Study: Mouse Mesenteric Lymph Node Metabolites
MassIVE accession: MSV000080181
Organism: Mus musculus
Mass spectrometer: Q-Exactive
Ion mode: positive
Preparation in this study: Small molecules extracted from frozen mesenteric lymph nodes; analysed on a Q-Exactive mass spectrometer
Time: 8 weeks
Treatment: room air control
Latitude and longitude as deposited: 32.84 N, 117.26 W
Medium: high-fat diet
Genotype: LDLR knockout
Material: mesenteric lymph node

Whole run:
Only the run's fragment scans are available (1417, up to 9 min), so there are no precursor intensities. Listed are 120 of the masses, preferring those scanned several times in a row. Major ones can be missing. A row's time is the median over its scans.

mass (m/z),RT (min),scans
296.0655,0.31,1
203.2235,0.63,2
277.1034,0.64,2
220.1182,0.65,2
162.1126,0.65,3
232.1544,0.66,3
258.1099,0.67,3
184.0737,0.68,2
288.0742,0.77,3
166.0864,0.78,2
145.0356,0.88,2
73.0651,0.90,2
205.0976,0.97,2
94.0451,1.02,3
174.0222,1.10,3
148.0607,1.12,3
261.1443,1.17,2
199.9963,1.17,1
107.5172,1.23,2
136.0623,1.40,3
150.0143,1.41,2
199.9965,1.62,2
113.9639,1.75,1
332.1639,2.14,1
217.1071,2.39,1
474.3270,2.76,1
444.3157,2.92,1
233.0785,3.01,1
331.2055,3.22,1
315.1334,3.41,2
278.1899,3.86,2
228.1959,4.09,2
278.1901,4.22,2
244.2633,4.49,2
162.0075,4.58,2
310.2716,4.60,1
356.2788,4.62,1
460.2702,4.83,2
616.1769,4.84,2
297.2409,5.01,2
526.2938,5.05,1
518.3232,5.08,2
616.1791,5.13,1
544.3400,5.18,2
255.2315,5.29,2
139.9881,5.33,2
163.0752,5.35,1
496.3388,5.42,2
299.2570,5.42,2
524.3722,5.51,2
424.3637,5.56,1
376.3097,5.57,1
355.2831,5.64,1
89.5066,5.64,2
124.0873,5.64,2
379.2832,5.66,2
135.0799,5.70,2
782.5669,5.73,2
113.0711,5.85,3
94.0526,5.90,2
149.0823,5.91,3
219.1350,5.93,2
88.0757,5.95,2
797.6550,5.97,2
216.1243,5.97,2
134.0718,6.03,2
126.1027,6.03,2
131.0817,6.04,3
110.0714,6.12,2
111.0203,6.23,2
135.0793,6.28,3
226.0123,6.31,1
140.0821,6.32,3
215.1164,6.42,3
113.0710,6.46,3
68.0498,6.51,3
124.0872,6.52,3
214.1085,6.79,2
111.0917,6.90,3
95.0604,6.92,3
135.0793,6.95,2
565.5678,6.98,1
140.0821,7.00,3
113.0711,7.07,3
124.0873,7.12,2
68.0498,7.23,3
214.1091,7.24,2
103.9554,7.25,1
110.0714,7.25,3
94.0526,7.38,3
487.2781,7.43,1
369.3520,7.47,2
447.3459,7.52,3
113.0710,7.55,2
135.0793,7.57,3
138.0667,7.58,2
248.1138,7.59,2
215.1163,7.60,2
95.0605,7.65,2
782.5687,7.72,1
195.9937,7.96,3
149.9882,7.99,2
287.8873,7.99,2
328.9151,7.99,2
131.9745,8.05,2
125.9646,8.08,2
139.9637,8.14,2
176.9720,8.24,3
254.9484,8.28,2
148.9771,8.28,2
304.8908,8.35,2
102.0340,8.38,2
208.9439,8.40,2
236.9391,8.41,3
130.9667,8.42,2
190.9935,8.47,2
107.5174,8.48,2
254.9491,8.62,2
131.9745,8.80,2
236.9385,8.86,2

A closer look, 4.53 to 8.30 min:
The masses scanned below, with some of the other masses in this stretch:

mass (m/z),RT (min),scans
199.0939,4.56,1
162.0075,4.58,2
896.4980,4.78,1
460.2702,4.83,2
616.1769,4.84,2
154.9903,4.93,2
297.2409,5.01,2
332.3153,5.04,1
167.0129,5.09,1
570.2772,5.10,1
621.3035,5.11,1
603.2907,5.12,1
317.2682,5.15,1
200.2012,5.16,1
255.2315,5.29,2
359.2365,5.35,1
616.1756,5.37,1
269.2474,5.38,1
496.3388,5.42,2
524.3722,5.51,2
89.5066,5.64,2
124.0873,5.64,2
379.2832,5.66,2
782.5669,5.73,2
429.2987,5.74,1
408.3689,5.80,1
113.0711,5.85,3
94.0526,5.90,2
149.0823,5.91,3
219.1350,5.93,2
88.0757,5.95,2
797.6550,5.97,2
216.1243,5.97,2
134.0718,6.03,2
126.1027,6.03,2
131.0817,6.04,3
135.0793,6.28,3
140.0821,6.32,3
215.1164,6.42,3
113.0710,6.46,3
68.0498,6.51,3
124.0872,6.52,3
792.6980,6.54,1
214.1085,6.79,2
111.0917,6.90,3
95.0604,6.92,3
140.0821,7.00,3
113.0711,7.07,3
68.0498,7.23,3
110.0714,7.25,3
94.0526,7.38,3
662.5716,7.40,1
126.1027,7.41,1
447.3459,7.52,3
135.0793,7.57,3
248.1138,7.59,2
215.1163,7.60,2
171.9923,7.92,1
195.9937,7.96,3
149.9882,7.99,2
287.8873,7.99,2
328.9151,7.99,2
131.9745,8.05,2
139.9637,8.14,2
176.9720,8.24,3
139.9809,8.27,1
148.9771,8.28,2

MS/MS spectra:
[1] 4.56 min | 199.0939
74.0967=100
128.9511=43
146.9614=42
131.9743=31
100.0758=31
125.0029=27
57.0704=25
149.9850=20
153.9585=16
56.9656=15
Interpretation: Small ions: 57.0704 C4H9+.

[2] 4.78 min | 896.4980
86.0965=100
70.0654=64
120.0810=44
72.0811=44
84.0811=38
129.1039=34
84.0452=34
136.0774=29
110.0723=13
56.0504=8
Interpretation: Small ions: 120.0810 C8H10N+, 86.0965 C5H12N+, 84.0811 C5H10N+, 84.0452 C4H6NO+, 72.0811 C4H10N+, 70.0654 C4H8N+, 56.0504 C3H6N+. Often a marker: 120.0810 (phenylalanine immonium), 86.0965 (leucine or isoleucine immonium), 84.0811 (lysine or pipecolate immonium); isomers are possible.

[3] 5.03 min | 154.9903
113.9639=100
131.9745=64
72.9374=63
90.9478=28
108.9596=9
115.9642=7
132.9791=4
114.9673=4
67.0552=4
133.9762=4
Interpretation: Likely inorganic or metal-containing ion. Confidence 0.80.

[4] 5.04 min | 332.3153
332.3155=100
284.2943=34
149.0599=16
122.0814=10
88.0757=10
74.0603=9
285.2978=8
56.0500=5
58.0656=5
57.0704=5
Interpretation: Tentative composition C19H42NO3+. Confidence 0.82.
Chance of each structure for C19H42NO3 [M]+: CCCCCCCCCCCCCCC[N+](O)(CCO)CCO (in silico) 0.14 | something else 0.86
Annotated peaks: 332.3155 = C19H42NO3+ (precursor) | 284.2943 = C18H38NO+ (loss of CH4O2) | 122.0814 = C4H12NO3+ | 88.0757 = C4H10NO+ | 74.0603 = C3H8NO+ | 58.0656 = C3H8N+ | 57.0704 = C4H9+ | 56.0500 = C3H6N+

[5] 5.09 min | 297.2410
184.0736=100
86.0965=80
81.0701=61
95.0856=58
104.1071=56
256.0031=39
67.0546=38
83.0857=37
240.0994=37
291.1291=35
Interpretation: Small ions: 104.1071 C5H14NO+, 95.0856 C7H11+, 86.0965 C5H12N+, 83.0857 C6H11+, 81.0701 C6H9+, 67.0546 C5H7+. Often a marker: 104.1071 (choline); isomers are possible.

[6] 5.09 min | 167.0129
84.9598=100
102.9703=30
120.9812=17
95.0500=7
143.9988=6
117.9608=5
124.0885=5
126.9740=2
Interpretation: Likely inorganic or metal-containing ion. Confidence 0.80.

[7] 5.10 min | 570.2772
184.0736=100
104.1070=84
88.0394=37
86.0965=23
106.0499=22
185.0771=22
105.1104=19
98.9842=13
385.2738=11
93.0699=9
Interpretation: Small ions: 106.0499 C3H8NO3+, 104.1070 C5H14NO+, 93.0699 C7H9+, 88.0394 C3H6NO2+, 86.0965 C5H12N+. Often a marker: 104.1070 (choline); isomers are possible.

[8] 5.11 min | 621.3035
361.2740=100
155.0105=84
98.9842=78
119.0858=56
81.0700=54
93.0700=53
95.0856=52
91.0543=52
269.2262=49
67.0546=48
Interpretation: Tentatively the lipid LPI 20:4 (C29H49O12P, [M+H]+). Confidence 0.64.
Annotated peaks: 361.2740 = C23H37O3+ | 269.2262 = C20H29+ | 155.0105 = C3H8O5P+ | 119.0858 = C9H11+ | 98.9842 = H4O4P+ | 95.0856 = C7H11+ | 93.0700 = C7H9+ | 91.0543 = C7H7+ | 81.0700 = C6H9+ | 67.0546 = C5H7+

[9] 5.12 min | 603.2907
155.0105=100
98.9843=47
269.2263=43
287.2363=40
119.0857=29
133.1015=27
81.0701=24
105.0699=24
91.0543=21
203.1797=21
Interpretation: Comes out with scan 8, and together they fit one molecule, C29H49O12P, as [M+H]+ there and [M+H-H2O]+ here. That would make the ion C29H48O11P+.
Annotated peaks: 287.2363 = C20H31O+ | 269.2263 = C20H29+ | 203.1797 = C15H23+ | 155.0105 = C3H8O5P+ | 133.1015 = C10H13+ | 119.0857 = C9H11+ | 105.0699 = C8H9+ | 98.9843 = H4O4P+ | 91.0543 = C7H7+ | 81.0701 = C6H9+

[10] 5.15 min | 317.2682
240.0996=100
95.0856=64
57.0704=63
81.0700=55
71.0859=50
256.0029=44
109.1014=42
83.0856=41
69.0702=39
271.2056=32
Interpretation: Small ions: 109.1014 C8H13+, 95.0856 C7H11+, 83.0856 C6H11+, 81.0700 C6H9+, 71.0859 C5H11+, 69.0702 C5H9+, 57.0704 C4H9+.

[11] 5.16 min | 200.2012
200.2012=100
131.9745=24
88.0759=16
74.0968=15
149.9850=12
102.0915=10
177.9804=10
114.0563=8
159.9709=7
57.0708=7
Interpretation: Ion formula C12H26NO+; adduct and structure open. A better scan would help confirm this.

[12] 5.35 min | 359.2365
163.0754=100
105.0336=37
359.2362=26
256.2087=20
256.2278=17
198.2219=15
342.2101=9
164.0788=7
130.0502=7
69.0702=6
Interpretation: Tentative composition C18H35N2O3S+. Confidence 0.69.
Annotated peaks: 359.2362 = C18H35N2O3S+ (precursor) | 342.2101 = C18H32NO3S+ (loss of NH3) | 256.2278 = C15H30NO2+ | 256.2087 = C15H30NS+ | 198.2219 = C13H28N+ | 163.0754 = C10H11O2+ | 130.0502 = C5H8NO3+ | 105.0336 = C7H5O+ | 69.0702 = C5H9+

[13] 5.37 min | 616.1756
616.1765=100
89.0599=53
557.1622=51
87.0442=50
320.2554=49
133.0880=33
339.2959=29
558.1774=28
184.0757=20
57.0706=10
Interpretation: Small ions: 89.0599 C4H9O2+, 87.0442 C4H7O2+, 57.0706 C4H9+. Often a marker: 89.0599 (polyethylene glycol unit); isomers are possible.

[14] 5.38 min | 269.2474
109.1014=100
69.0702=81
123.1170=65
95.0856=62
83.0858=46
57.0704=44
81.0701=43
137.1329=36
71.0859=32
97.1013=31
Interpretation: Likely formula C17H32O2 ([M+H]+, ion C17H33O2+). Confidence 0.86.
Chance of each structure for C17H32O2 [M+H]+: CC(O)CC1C(C)(O)CCC2C(C)(C)CCCC21C 0.16 | something else 0.84
Annotated peaks: 137.1329 = C10H17+ | 123.1170 = C9H15+ | 109.1014 = C8H13+ | 97.1013 = C7H13+ | 95.0856 = C7H11+ | 83.0858 = C6H11+ | 81.0701 = C6H9+ | 71.0859 = C5H11+ | 69.0702 = C5H9+ | 57.0704 = C4H9+

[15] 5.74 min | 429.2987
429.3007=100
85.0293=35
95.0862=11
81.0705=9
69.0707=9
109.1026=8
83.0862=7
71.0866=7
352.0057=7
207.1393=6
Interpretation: Tentative composition C22H46KO5+. Another ion of the same compound would help confirm this. Confidence 0.65.
Annotated peaks: 429.3007 = C22H46KO5+ (precursor) | 95.0862 = C7H11+ | 85.0293 = C4H5O2+ | 83.0862 = C6H11+ | 81.0705 = C6H9+ | 71.0866 = C5H11+ | 69.0707 = C5H9+

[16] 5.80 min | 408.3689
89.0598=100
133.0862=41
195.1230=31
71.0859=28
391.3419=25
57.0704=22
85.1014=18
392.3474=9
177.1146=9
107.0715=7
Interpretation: [M+NH4]+ of C22H46O5; a weak lead is 2-[2-[2-(2-tetradecoxyethoxy)ethoxy]ethoxy]ethanol, CCCCCCCCCCCCCCOCCOCCOCCOCCO or something close to it. Confidence 0.69. Likely class: Organooxygen compounds.
Annotated peaks: 391.3419 = C22H47O5+ (loss of NH3) | 195.1230 = C8H19O5+ | 85.1014 = C6H13+ | 71.0859 = C5H11+ | 57.0704 = C4H9+

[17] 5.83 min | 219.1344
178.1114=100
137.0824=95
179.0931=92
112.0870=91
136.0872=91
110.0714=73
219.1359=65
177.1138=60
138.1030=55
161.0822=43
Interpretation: Ion formula C10H15N6+; adduct and structure open. Confidence 0.97.
Annotated peaks: 219.1359 = C10H15N6+ (precursor) | 161.0822 = C8H9N4+ (loss of C2H6N2) | 138.1030 = C7H12N3+ (loss of C3H3N3) | 137.0824 = C6H9N4+ (loss of C4H6N2) | 136.0872 = C7H10N3+ (loss of C3H5N3) | 112.0870 = C5H10N3+ | 110.0714 = C5H8N3+

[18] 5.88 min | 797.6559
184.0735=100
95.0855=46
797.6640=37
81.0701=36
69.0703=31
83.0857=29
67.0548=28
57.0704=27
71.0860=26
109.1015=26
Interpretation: Small ions: 109.1015 C8H13+, 95.0855 C7H11+, 83.0857 C6H11+, 81.0701 C6H9+, 71.0860 C5H11+, 69.0703 C5H9+, 67.0548 C5H7+, 57.0704 C4H9+.

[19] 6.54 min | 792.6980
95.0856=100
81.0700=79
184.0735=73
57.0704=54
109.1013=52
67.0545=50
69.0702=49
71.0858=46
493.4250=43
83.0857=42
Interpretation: Small ions: 109.1013 C8H13+, 95.0856 C7H11+, 83.0857 C6H11+, 81.0700 C6H9+, 71.0858 C5H11+, 69.0702 C5H9+, 67.0545 C5H7+, 57.0704 C4H9+.

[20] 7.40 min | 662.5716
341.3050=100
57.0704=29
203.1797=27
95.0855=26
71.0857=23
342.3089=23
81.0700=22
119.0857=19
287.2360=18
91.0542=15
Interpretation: Tentative composition C41H76NO5+.
Annotated peaks: 341.3050 = C21H41O3+ | 287.2360 = C20H31O+ | 203.1797 = C15H23+ | 119.0857 = C9H11+ | 95.0855 = C7H11+ | 91.0542 = C7H7+ | 81.0700 = C6H9+ | 71.0857 = C5H11+ | 57.0704 = C4H9+

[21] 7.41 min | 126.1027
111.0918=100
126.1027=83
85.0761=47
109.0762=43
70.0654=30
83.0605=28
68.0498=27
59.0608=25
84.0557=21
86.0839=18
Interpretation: Ion formula C6H12N3+; adduct and structure open. Confidence 1.00.
Annotated peaks: 126.1027 = C6H12N3+ (precursor) | 109.0762 = C6H9N2+ (loss of NH3) | 85.0761 = C4H9N2+ (loss of C2H3N) | 84.0557 = C3H6N3+ (loss of C3H6) | 83.0605 = C4H7N2+ (loss of C2H5N) | 70.0654 = C4H8N+ (loss of C2H4N2) | 68.0498 = C4H6N+ (loss of C2H6N2) | 59.0608 = C2H7N2+ (loss of C4H5N)

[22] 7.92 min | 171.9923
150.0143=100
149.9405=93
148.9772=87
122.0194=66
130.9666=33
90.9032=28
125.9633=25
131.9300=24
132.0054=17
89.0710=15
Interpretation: Likely inorganic or metal-containing ion. Confidence 0.80.

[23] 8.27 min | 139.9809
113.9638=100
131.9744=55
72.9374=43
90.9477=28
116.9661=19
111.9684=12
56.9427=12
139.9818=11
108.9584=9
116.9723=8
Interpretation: Likely inorganic or metal-containing ion. Confidence 0.80.

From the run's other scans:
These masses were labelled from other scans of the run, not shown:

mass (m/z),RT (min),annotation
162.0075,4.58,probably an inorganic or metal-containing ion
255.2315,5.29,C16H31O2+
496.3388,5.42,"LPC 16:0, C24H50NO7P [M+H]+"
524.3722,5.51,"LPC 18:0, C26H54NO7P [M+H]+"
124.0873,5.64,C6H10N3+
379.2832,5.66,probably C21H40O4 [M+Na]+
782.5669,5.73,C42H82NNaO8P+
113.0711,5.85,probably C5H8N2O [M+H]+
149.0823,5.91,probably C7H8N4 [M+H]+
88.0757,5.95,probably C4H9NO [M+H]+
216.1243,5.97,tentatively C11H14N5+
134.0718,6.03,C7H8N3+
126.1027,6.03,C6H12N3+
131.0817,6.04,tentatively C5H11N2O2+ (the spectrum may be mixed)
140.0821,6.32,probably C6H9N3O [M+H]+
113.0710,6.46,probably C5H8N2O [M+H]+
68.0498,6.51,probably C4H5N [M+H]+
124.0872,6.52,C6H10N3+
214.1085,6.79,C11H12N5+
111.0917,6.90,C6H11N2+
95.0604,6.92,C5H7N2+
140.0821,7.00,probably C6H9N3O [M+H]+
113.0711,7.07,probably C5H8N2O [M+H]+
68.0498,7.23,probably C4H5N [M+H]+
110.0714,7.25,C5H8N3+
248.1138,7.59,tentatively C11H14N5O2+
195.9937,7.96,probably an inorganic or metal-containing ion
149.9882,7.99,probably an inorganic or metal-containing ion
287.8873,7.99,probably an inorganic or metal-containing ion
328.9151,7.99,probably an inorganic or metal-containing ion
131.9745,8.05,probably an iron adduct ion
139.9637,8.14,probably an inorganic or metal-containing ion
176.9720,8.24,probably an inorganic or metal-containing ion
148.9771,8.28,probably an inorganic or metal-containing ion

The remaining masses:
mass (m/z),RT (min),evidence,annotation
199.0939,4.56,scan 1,unlabelled
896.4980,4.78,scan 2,unlabelled
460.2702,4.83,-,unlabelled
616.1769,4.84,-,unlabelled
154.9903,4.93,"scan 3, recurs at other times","probably an inorganic or metal-containing ion (perhaps background, or a peak's tail)"
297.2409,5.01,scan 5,unlabelled
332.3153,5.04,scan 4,tentatively C19H42NO3+
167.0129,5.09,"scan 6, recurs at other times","probably an inorganic or metal-containing ion (perhaps background, or a peak's tail)"
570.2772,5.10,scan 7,unlabelled
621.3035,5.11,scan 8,"tentatively LPI 20:4, C29H49O12P [M+H]+"
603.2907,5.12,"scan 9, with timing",probably [M+H-H2O]+ of the molecule that gives 621.3035 (tentatively LPI 20:4)
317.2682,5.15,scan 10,unlabelled
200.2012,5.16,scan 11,probably C12H26NO+
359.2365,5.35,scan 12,tentatively C18H35N2O3S+
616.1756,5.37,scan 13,unlabelled
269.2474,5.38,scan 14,probably C17H32O2 [M+H]+
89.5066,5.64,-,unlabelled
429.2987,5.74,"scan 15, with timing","probably [M+K]+ of the molecule that gives 408.3689 (C22H46O5), usually a lab contaminant"
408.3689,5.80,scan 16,"tentatively 2-[2-[2-(2-tetradecoxyethoxy)ethoxy]ethoxy]ethanol or an isomer, C22H46O5 [M+NH4]+, usually a lab contaminant"
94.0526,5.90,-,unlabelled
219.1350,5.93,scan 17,C10H15N6+
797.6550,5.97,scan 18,unlabelled
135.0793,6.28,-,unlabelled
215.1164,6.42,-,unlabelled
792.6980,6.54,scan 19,unlabelled
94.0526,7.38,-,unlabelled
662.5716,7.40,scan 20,tentatively C41H76NO5+
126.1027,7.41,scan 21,C6H12N3+
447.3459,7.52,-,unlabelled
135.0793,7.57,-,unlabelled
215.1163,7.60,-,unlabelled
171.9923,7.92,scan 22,probably an inorganic or metal-containing ion
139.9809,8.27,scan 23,probably an inorganic or metal-containing ion

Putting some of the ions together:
- At 5.11 min, 2 masses probably come from one molecule, tentatively LPI 20:4 (C29H49O12P): 621.3035 [M+H]+ and 603.2907 [M+H-H2O]+.
- At 5.80 min, 2 masses probably come from one molecule, tentatively 2-[2-[2-(2-tetradecoxyethoxy)ethoxy]ethoxy]ethanol or an isomer (C22H46O5), usually a lab contaminant: 408.3689 [M+NH4]+ and 429.2987 [M+K]+.